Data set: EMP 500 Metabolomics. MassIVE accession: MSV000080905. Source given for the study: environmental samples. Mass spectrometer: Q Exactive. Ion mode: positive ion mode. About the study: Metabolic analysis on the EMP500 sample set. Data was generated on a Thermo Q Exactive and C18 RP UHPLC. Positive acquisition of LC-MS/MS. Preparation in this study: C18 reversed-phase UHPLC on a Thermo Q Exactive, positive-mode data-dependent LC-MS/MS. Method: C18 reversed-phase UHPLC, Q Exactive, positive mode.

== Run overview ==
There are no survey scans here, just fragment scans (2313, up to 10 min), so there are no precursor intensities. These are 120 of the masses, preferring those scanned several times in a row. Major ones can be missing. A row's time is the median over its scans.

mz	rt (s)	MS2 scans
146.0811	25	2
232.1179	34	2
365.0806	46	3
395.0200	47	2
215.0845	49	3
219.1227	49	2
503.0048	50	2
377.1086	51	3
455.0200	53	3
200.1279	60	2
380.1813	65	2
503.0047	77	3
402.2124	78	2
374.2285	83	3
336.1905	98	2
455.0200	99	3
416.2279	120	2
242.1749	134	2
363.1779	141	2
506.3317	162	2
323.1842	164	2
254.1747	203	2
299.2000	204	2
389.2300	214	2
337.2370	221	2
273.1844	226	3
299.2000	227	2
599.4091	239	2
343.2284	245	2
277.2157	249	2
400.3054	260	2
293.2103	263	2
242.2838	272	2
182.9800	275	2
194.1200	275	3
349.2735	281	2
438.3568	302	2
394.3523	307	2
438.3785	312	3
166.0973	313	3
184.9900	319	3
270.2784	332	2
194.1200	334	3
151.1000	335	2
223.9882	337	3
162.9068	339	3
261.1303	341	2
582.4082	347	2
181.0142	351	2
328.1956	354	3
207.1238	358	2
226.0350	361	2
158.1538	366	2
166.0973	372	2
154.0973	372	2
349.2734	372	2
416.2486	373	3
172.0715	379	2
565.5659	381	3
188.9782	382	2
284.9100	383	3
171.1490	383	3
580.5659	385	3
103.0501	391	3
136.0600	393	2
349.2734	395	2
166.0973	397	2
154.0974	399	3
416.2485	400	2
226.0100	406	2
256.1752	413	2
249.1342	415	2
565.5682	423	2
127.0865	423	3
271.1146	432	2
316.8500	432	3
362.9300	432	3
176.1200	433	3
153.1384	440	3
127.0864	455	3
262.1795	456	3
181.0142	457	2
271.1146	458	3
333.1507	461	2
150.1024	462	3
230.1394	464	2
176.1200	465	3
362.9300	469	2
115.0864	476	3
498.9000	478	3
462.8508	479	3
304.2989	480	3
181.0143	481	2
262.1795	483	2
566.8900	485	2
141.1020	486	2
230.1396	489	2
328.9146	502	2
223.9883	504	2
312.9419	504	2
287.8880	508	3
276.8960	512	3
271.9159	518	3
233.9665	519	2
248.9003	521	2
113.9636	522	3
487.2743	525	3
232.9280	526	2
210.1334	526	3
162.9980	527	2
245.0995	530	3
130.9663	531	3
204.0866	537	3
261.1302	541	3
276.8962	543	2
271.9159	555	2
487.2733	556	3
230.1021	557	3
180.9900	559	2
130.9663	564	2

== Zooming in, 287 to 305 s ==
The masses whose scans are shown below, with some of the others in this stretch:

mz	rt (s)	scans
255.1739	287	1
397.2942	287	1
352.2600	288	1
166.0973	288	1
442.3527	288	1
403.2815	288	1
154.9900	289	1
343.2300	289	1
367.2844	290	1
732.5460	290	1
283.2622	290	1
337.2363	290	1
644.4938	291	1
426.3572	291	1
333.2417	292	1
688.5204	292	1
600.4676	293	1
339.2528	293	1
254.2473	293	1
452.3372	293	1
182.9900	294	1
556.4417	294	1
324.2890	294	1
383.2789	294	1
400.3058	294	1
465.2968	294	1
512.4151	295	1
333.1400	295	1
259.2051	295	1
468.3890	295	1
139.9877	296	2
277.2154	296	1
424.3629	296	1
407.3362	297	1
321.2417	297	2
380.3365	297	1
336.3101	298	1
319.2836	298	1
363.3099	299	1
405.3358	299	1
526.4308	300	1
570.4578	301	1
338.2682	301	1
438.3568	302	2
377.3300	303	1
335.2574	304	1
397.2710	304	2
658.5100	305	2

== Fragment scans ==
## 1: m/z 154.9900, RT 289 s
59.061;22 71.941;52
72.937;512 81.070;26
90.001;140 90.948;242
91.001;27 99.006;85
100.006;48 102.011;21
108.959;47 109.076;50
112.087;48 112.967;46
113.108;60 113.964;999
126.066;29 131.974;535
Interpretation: Reads as iron adduct ion (FeC4H7N2O+). Estimated probability 0.94.

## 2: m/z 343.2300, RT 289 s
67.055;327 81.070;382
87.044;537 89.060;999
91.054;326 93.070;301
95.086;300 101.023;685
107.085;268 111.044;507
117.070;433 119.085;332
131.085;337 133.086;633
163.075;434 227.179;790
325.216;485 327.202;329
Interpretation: Fragments with one fitting formula: 133.086 C6H13O3+, 131.085 C10H11+, 119.085 C9H11+, 117.070 C9H9+, 111.044 C6H7O2+, 107.085 C8H11+, 101.023 C4H5O3+, 95.086 C7H11+, 93.070 C7H9+, 91.054 C7H7+, 89.060 C4H9O2+, 87.044 C4H7O2+, 81.070 C6H9+, 67.055 C5H7+. Possible markers: 133.086 (polyethylene glycol unit), 91.054 (benzyl or tropylium), 89.060 (polyethylene glycol unit).

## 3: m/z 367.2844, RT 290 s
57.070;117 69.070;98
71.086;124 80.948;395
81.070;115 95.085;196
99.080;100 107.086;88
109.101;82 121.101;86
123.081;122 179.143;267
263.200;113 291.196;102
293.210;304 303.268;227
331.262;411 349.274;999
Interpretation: C22H39O4+; most likely C22H38O4 as [M+H]+. No structure assigned. Estimated probability 0.88.
Assigned peaks: 57.070 C4H9+; 69.070 C5H9+; 71.086 C5H11+; 81.070 C6H9+; 95.085 C7H11+; 99.080 C6H11O+; 107.086 C8H11+; 109.101 C8H13+; 121.101 C9H13+; 123.081 C8H11O+; 179.143 C12H19O+; 263.200 C17H27O2+; 293.210 C18H29O3+ (loss of C4H10O); 303.268 C21H35O+ (loss of CH2O2 + H2O); 331.262 C22H35O2+ (loss of 2 H2O); 349.274 C22H37O3+ (loss of H2O)

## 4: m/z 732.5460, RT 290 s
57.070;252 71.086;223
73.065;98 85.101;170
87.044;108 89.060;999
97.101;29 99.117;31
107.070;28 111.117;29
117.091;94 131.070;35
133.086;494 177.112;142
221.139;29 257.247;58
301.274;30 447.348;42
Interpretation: Tentatively CCCCCCCCCCCCOCCOCCOCCOCCOCCOCCOCCOCCOCCOCCOCCOCCO or a related isomer (C36H74O13, [M+NH4]+). Estimated probability 0.53. Class: Organooxygen compounds.
Assigned peaks: 57.070 C4H9+; 71.086 C5H11+; 73.065 C4H9O+; 85.101 C6H13+; 87.044 C4H7O2+; 89.060 C4H9O2+; 117.091 C6H13O2+; 133.086 C6H13O3+; 177.112 C8H17O4+; 257.247 C16H33O2+

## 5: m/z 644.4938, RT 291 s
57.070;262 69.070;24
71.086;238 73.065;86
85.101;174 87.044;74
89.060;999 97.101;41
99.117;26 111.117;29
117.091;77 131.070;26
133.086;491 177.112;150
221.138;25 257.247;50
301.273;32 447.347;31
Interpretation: Tentatively CCCCCCCCCCCCOCCOCCOCCOCCOCCOCCOCCOCCOCCOCCO or a related isomer (C32H66O11, [M+NH4]+). Estimated probability 0.54. Class: Organooxygen compounds.
Assigned peaks: 57.070 C4H9+; 71.086 C5H11+; 73.065 C4H9O+; 85.101 C6H13+; 87.044 C4H7O2+; 89.060 C4H9O2+; 97.101 C7H13+; 117.091 C6H13O2+; 133.086 C6H13O3+; 177.112 C8H17O4+; 257.247 C16H33O2+

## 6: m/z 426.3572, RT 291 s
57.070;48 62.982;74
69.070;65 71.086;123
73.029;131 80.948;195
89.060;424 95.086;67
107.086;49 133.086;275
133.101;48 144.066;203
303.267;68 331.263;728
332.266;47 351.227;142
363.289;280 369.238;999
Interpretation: Composition C25H48NO4+; not identified further. A better scan would help confirm this. Estimated probability 0.93.
Assigned peaks: 57.070 C4H9+; 69.070 C5H9+; 71.086 C5H11+; 73.029 C3H5O2+; 95.086 C7H11+; 107.086 C8H11+; 133.101 C10H13+; 331.263 C22H35O2+; 363.289 C23H39O3+

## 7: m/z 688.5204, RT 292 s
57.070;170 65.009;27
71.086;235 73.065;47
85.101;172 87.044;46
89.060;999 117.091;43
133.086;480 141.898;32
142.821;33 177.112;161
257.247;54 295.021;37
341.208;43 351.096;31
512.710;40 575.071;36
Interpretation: Tentatively CCCCCCCCCCCCOCCOCCOCCOCCOCCOCCOCCOCCOCCOCCOCCO or a related isomer (C34H70O12, [M+NH4]+). Estimated probability 0.56. Class: Organooxygen compounds.
Assigned peaks: 57.070 C4H9+; 71.086 C5H11+; 73.065 C4H9O+; 85.101 C6H13+; 87.044 C4H7O2+; 89.060 C4H9O2+; 117.091 C6H13O2+; 133.086 C6H13O3+; 177.112 C8H17O4+; 257.247 C16H33O2+

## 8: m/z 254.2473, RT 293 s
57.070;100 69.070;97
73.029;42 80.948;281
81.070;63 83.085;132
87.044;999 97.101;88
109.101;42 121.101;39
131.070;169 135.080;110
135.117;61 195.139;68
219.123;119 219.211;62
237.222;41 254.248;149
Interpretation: Composition C16H32NO+; not identified further. Some main peaks are unassigned, so the spectrum may be mixed.

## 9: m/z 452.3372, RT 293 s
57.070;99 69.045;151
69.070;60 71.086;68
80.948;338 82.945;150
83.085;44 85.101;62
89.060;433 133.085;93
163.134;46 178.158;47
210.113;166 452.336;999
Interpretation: Tentative composition C26H46NO5+. Estimated probability 0.60.
Assigned peaks: 57.070 C4H9+; 69.070 C5H9+; 71.086 C5H11+; 83.085 C6H11+; 85.101 C6H13+; 210.113 C11H16NO3+; 452.336 C26H46NO5+ precursor

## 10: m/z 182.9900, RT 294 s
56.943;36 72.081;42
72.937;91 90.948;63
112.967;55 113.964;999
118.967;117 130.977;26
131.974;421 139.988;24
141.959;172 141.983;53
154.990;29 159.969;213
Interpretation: Likely inorganic or metal-containing ion. Estimated probability 0.80.

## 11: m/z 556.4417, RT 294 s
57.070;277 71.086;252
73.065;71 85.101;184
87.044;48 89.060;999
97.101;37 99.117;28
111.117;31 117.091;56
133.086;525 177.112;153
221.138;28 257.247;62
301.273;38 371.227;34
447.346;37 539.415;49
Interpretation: [M+NH4]+ of C28H58O9; probably Octaethylene glycol monododecyl ether, CCCCCCCCCCCCOCCOCCOCCOCCOCCOCCOCCOCCO or a near isomer. Estimated probability 0.74. Class: Organooxygen compounds.
Assigned peaks: 57.070 C4H9+; 71.086 C5H11+; 73.065 C4H9O+; 85.101 C6H13+; 87.044 C4H7O2+; 89.060 C4H9O2+; 117.091 C6H13O2+; 133.086 C6H13O3+; 177.112 C8H17O4+; 257.247 C16H33O2+; 539.415 C28H59O9+ (loss of NH3)

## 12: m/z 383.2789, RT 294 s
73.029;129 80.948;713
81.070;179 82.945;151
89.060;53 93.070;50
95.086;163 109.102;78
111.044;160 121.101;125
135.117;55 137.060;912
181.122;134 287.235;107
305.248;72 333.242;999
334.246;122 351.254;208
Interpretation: C22H39O5+; most likely C22H38O5 as [M+H]+. No structure assigned. Estimated probability 0.77.
Assigned peaks: 73.029 C3H5O2+; 81.070 C6H9+; 93.070 C7H9+; 95.086 C7H11+; 109.102 C8H13+; 111.044 C6H7O2+; 121.101 C9H13+; 135.117 C10H15+; 137.060 C8H9O2+; 181.122 C11H17O2+; 305.248 C20H33O2+ (loss of C2H6O3); 333.242 C21H33O3+; 351.254 C21H35O4+ (loss of CH4O)

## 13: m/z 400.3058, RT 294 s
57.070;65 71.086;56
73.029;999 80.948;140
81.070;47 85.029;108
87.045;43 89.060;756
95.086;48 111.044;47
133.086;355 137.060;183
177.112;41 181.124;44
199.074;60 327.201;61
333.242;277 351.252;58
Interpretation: Appears at about the same time as scan 12, and together they fit one molecule, C22H38O5, as [M+H]+ there and [M+NH4]+ here. So this ion is probably C22H42NO5+.
Assigned peaks: 57.070 C4H9+; 71.086 C5H11+; 73.029 C3H5O2+; 81.070 C6H9+; 85.029 C4H5O2+; 87.045 C4H7O2+; 95.086 C7H11+; 111.044 C6H7O2+; 137.060 C8H9O2+; 333.242 C21H33O3+; 351.252 C21H35O4+

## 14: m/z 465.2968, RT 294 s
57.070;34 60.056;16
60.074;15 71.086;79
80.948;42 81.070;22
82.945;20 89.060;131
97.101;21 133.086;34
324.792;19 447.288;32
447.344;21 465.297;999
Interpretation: Tentative composition C28H42NaO4+. Another ion of the same compound would help confirm this. Estimated probability 0.84.
Assigned peaks: 57.070 C4H9+; 71.086 C5H11+; 81.070 C6H9+; 97.101 C7H13+; 447.288 C28H40NaO3+ (loss of H2O); 465.297 C28H42NaO4+ precursor

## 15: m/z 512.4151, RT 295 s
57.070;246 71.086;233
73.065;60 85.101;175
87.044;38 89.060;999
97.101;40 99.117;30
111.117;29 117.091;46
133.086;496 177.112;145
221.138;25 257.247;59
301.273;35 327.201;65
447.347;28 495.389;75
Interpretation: Tentatively Dodecylheptaglycol, CCCCCCCCCCCCOCCOCCOCCOCCOCCOCCOCCO or a related isomer (C26H54O8, [M+NH4]+). Estimated probability 0.54. Class: Organooxygen compounds.
Assigned peaks: 57.070 C4H9+; 71.086 C5H11+; 73.065 C4H9O+; 85.101 C6H13+; 89.060 C4H9O2+; 117.091 C6H13O2+; 133.086 C6H13O3+; 177.112 C8H17O4+; 257.247 C16H33O2+; 327.201 C14H31O8+; 495.389 C26H55O8+ (loss of NH3)

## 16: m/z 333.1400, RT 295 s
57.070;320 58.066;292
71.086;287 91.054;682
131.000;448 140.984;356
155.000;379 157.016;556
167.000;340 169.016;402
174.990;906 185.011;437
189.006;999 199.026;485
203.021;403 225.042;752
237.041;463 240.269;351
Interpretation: Fragments with one fitting formula: 91.054 C7H7+, 71.086 C5H11+, 58.066 C3H8N+, 57.070 C4H9+. Possible markers: 91.054 (benzyl or tropylium).

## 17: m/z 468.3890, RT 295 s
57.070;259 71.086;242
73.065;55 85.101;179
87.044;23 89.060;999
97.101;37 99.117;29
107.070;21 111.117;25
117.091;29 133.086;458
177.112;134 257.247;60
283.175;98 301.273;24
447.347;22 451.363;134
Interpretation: Tentatively Hexaethylene glycol monododecyl ether, CCCCCCCCCCCCOCCOCCOCCOCCOCCOCCO or a related isomer (C24H50O7, [M+NH4]+). Estimated probability 0.57. Class: Organooxygen compounds.
Assigned peaks: 57.070 C4H9+; 71.086 C5H11+; 73.065 C4H9O+; 85.101 C6H13+; 257.247 C16H33O2+; 283.175 C12H27O7+; 451.363 C24H51O7+ (loss of NH3)

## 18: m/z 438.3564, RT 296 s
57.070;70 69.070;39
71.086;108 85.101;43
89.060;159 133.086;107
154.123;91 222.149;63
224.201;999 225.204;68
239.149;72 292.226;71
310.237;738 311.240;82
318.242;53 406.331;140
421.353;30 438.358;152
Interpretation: Tentative composition C26H48NO4+. Estimated probability 0.81.
Assigned peaks: 57.070 C4H9+; 71.086 C5H11+; 85.101 C6H13+; 154.123 C9H16NO+; 222.149 C13H20NO2+; 224.201 C14H26NO+; 292.226 C18H30NO2+; 310.237 C18H32NO3+; 406.331 C25H44NO3+ (loss of CH4O); 438.358 C26H48NO4+ precursor

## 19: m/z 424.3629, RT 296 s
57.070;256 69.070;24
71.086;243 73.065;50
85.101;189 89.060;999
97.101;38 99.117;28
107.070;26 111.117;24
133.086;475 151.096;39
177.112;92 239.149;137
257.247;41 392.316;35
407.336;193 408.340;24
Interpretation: Tentatively Laureth-5, CCCCCCCCCCCCOCCOCCOCCOCCOCCO or a related isomer (C22H46O6, [M+NH4]+). Estimated probability 0.69. Class: Organooxygen compounds.
Assigned peaks: 57.070 C4H9+; 71.086 C5H11+; 73.065 C4H9O+; 85.101 C6H13+; 239.149 C10H23O6+; 407.336 C22H47O6+ (loss of NH3)

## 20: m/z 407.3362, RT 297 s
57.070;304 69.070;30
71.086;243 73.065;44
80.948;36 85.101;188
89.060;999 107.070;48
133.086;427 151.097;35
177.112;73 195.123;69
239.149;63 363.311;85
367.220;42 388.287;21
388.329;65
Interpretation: Comes out with scan 19, and together they fit one molecule, C22H46O6, as [M+NH4]+ there and [M+H]+ here. Level 2: Laureth-5 | C22H46O6 | [M+H]+ | C(CCCCCCC)CCCCOCCOCCOCCOCCOCCO Chain, branch and double-bond positions are not determined. Class: Organooxygen compounds.
Assigned peaks: 57.070 C4H9+; 69.070 C5H9+; 71.086 C5H11+; 73.065 C4H9O+; 85.101 C6H13+; 151.097 C6H15O4+; 195.123 C8H19O5+; 239.149 C10H23O6+

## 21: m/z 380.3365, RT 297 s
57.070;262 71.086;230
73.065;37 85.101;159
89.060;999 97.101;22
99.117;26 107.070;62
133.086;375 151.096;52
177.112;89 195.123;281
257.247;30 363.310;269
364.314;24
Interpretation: [M+NH4]+ of C20H42O5; probably 3,6,9,12-Tetraoxatetracosan-1-ol, CCCCCCCCCCCCOCCOCCOCCOCCO or a near isomer. Estimated probability 0.80. Class: Organooxygen compounds.
Assigned peaks: 57.070 C4H9+; 71.086 C5H11+; 85.101 C6H13+; 107.070 C4H11O3+; 151.096 C6H15O4+; 195.123 C8H19O5+; 363.310 C20H43O5+ (loss of NH3)

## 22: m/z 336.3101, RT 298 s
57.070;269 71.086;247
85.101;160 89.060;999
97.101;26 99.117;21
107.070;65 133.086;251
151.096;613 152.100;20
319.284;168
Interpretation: [M+NH4]+ of C18H38O4; probably Triethylene Glycol Monododecyl Ether, CCCCCCCCCCCCOCCOCCOCCO or a near isomer. Estimated probability 0.71. Class: Organooxygen compounds.
Assigned peaks: 57.070 C4H9+; 71.086 C5H11+; 85.101 C6H13+; 107.070 C4H11O3+; 151.096 C6H15O4+; 319.284 C18H39O4+ (loss of NH3)

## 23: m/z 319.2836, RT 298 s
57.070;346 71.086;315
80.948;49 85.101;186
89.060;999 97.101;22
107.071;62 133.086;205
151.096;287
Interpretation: Elutes with scan 22, and the two masses fit one molecule, C18H38O4, as [M+NH4]+ there and [M+H]+ here. [M+H]+, C18H38O4, CCCCCCCCCCCCOCCOCCOCCO, Triethylene Glycol Monododecyl Ether [level 2] The spectrum does not place double bonds or branches.
Assigned peaks: 57.070 C4H9+; 71.086 C5H11+; 85.101 C6H13+; 97.101 C7H13+; 107.071 C4H11O3+; 151.096 C6H15O4+

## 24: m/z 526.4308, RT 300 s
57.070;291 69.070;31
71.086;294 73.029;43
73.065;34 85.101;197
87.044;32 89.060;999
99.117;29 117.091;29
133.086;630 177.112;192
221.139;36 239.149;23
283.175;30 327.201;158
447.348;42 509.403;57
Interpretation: Tentatively CCCCCCCCCCCCCOCCOCCOCCOCCOCCOCCOCCO or a related isomer (C27H56O8, [M+NH4]+). Estimated probability 0.70. Class: Organooxygen compounds.
Assigned peaks: 57.070 C4H9+; 71.086 C5H11+; 73.029 C3H5O2+; 85.101 C6H13+; 327.201 C14H31O8+; 509.403 C27H57O8+ (loss of NH3)

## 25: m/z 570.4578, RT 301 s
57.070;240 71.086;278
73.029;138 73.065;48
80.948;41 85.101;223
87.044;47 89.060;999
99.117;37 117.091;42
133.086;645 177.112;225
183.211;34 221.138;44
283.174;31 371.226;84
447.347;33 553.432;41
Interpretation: Tentatively CCCCCCCCCCCCCOCCOCCOCCOCCOCCOCCOCCOCCO or a related isomer (C29H60O9, [M+NH4]+). Estimated probability 0.52. Class: Organooxygen compounds.
Structure candidates for C29H60O9 [M+NH4]+, most likely first: 0.41 CCCCCCCCCCCCCOCCOCCOCCOCCOCCOCCOCCOCCO; 0.10 CC(C)CCCCCCCCCCOCCOCCOCCOCCOCCOCCOCCOCCO; 0.49 none of these
Assigned peaks: 57.070 C4H9+; 71.086 C5H11+; 73.029 C3H5O2+; 73.065 C4H9O+; 85.101 C6H13+; 87.044 C4H7O2+; 89.060 C4H9O2+; 117.091 C6H13O2+; 133.086 C6H13O3+; 177.112 C8H17O4+; 221.138 C10H21O5+; 371.226 C16H35O9+; 553.432 C29H61O9+ (loss of NH3)

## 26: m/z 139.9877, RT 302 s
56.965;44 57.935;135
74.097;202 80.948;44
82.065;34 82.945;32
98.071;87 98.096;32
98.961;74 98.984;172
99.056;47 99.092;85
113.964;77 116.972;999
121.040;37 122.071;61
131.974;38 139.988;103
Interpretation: Reads as nickel adduct ion (NiC4H6N2+). Estimated probability 0.60.

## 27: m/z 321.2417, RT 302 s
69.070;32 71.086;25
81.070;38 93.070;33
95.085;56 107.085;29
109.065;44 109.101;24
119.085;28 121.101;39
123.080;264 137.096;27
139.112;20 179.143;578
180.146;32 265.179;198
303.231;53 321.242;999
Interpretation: Tentatively the lipid FA 20:4;O (C20H32O3, [M+H]+). Estimated probability 0.53.
Assigned peaks: 69.070 C5H9+; 71.086 C5H11+; 81.070 C6H9+; 93.070 C7H9+; 95.085 C7H11+; 107.085 C8H11+; 109.065 C7H9O+; 109.101 C8H13+; 119.085 C9H11+; 121.101 C9H13+; 123.080 C8H11O+; 137.096 C9H13O+; 179.143 C12H19O+; 265.179 C16H25O3+ (loss of C4H8); 303.231 C20H31O2+ (loss of H2O); 321.242 C20H33O3+ precursor

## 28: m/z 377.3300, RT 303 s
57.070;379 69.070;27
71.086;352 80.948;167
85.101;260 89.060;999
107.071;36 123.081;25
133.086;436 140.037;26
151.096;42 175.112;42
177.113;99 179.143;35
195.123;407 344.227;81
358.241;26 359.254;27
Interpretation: Fragments with one fitting formula: 133.086 C6H13O3+, 89.060 C4H9O2+, 85.101 C6H13+, 71.086 C5H11+, 57.070 C4H9+. Possible markers: 133.086 (polyethylene glycol unit), 89.060 (polyethylene glycol unit).

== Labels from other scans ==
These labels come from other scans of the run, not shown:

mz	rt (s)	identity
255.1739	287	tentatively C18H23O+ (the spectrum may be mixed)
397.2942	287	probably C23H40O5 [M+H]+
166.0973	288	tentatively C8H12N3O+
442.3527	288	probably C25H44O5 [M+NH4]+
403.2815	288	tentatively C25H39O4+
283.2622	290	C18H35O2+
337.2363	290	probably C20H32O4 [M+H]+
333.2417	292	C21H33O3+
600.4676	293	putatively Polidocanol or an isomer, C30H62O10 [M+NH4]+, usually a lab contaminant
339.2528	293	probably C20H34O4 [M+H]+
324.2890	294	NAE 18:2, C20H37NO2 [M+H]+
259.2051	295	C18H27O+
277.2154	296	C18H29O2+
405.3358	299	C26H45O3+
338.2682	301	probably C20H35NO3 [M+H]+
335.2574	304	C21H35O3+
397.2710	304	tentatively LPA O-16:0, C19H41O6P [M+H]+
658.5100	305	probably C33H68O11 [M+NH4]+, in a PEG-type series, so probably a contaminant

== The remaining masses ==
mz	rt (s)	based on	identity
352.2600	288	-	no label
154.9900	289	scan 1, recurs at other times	probably an iron adduct ion (perhaps background, or a peak's tail)
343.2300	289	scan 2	no label
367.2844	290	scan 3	probably C22H38O4 [M+H]+
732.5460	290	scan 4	tentatively CCCCCCCCCCCCOCCOCCOCCOCCOCCOCCOCCOCCOCCOCCOCCOCCO or an isomer, C36H74O13 [M+NH4]+, usually a lab contaminant
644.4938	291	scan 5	tentatively CCCCCCCCCCCCOCCOCCOCCOCCOCCOCCOCCOCCOCCOCCO or an isomer, C32H66O11 [M+NH4]+, usually a lab contaminant
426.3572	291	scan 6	probably C25H48NO4+
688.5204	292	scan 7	tentatively CCCCCCCCCCCCOCCOCCOCCOCCOCCOCCOCCOCCOCCOCCOCCO or an isomer, C34H70O12 [M+NH4]+, usually a lab contaminant
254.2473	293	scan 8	probably C16H32NO+ (the spectrum may be mixed)
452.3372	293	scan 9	tentatively C26H46NO5+
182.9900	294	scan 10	probably an inorganic or metal-containing ion
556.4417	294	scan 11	likely Octaethylene glycol monododecyl ether or an isomer, C28H58O9 [M+NH4]+, usually a lab contaminant
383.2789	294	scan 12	probably C22H38O5 [M+H]+
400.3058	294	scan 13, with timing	probably [M+NH4]+ of the molecule that gives 383.2789 (C22H38O5)
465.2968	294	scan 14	tentatively C28H42NaO4+
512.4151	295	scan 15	tentatively Dodecylheptaglycol or an isomer, C26H54O8 [M+NH4]+, usually a lab contaminant
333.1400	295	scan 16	no label
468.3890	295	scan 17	tentatively Hexaethylene glycol monododecyl ether or an isomer, C24H50O7 [M+NH4]+, usually a lab contaminant
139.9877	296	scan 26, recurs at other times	probably a nickel adduct ion (perhaps background, or a peak's tail)
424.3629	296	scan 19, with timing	probably [M+NH4]+ of the molecule that gives 407.3362 (putatively Laureth-5 or an isomer), usually a lab contaminant
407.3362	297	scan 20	putatively Laureth-5 or an isomer, C22H46O6 [M+H]+, usually a lab contaminant
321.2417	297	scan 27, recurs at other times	tentatively FA 20:4;O, C20H32O3 [M+H]+ (perhaps background, or a peak's tail)
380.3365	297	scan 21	likely 3,6,9,12-Tetraoxatetracosan-1-ol or an isomer, C20H42O5 [M+NH4]+, usually a lab contaminant
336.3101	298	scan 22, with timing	probably [M+NH4]+ of the molecule that gives 319.2836 (putatively Triethylene Glycol Monododecyl Ether or an isomer), usually a lab contaminant
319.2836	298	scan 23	putatively Triethylene Glycol Monododecyl Ether or an isomer, C18H38O4 [M+H]+, usually a lab contaminant
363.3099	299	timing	probably [M+H]+ of the molecule that gives 380.3365 (likely 3,6,9,12-Tetraoxatetracosan-1-ol or an isomer), usually a lab contaminant
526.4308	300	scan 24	tentatively CCCCCCCCCCCCCOCCOCCOCCOCCOCCOCCOCCO or an isomer, C27H56O8 [M+NH4]+, usually a lab contaminant
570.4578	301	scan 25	tentatively CCCCCCCCCCCCCOCCOCCOCCOCCOCCOCCOCCOCCO or an isomer, C29H60O9 [M+NH4]+, usually a lab contaminant
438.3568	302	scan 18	tentatively C26H48NO4+
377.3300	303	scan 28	no label

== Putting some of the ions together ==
- At 294 s, 2 masses probably come from one molecule, C22H38O5: 383.2789 [M+H]+ and 400.3058 [M+NH4]+.
- At 297 s, 2 masses probably come from one molecule, putatively Laureth-5 or an isomer (C22H46O6), usually a lab contaminant: 407.3362 [M+H]+ and 424.3629 [M+NH4]+.
- At 297 s, 2 masses probably come from one molecule, likely 3,6,9,12-Tetraoxatetracosan-1-ol or an isomer (C20H42O5), usually a lab contaminant: 380.3365 [M+NH4]+ and 363.3099 [M+H]+.
- At 298 s, 2 masses probably come from one molecule, putatively Triethylene Glycol Monododecyl Ether or an isomer (C18H38O4), usually a lab contaminant: 319.2836 [M+H]+ and 336.3101 [M+NH4]+.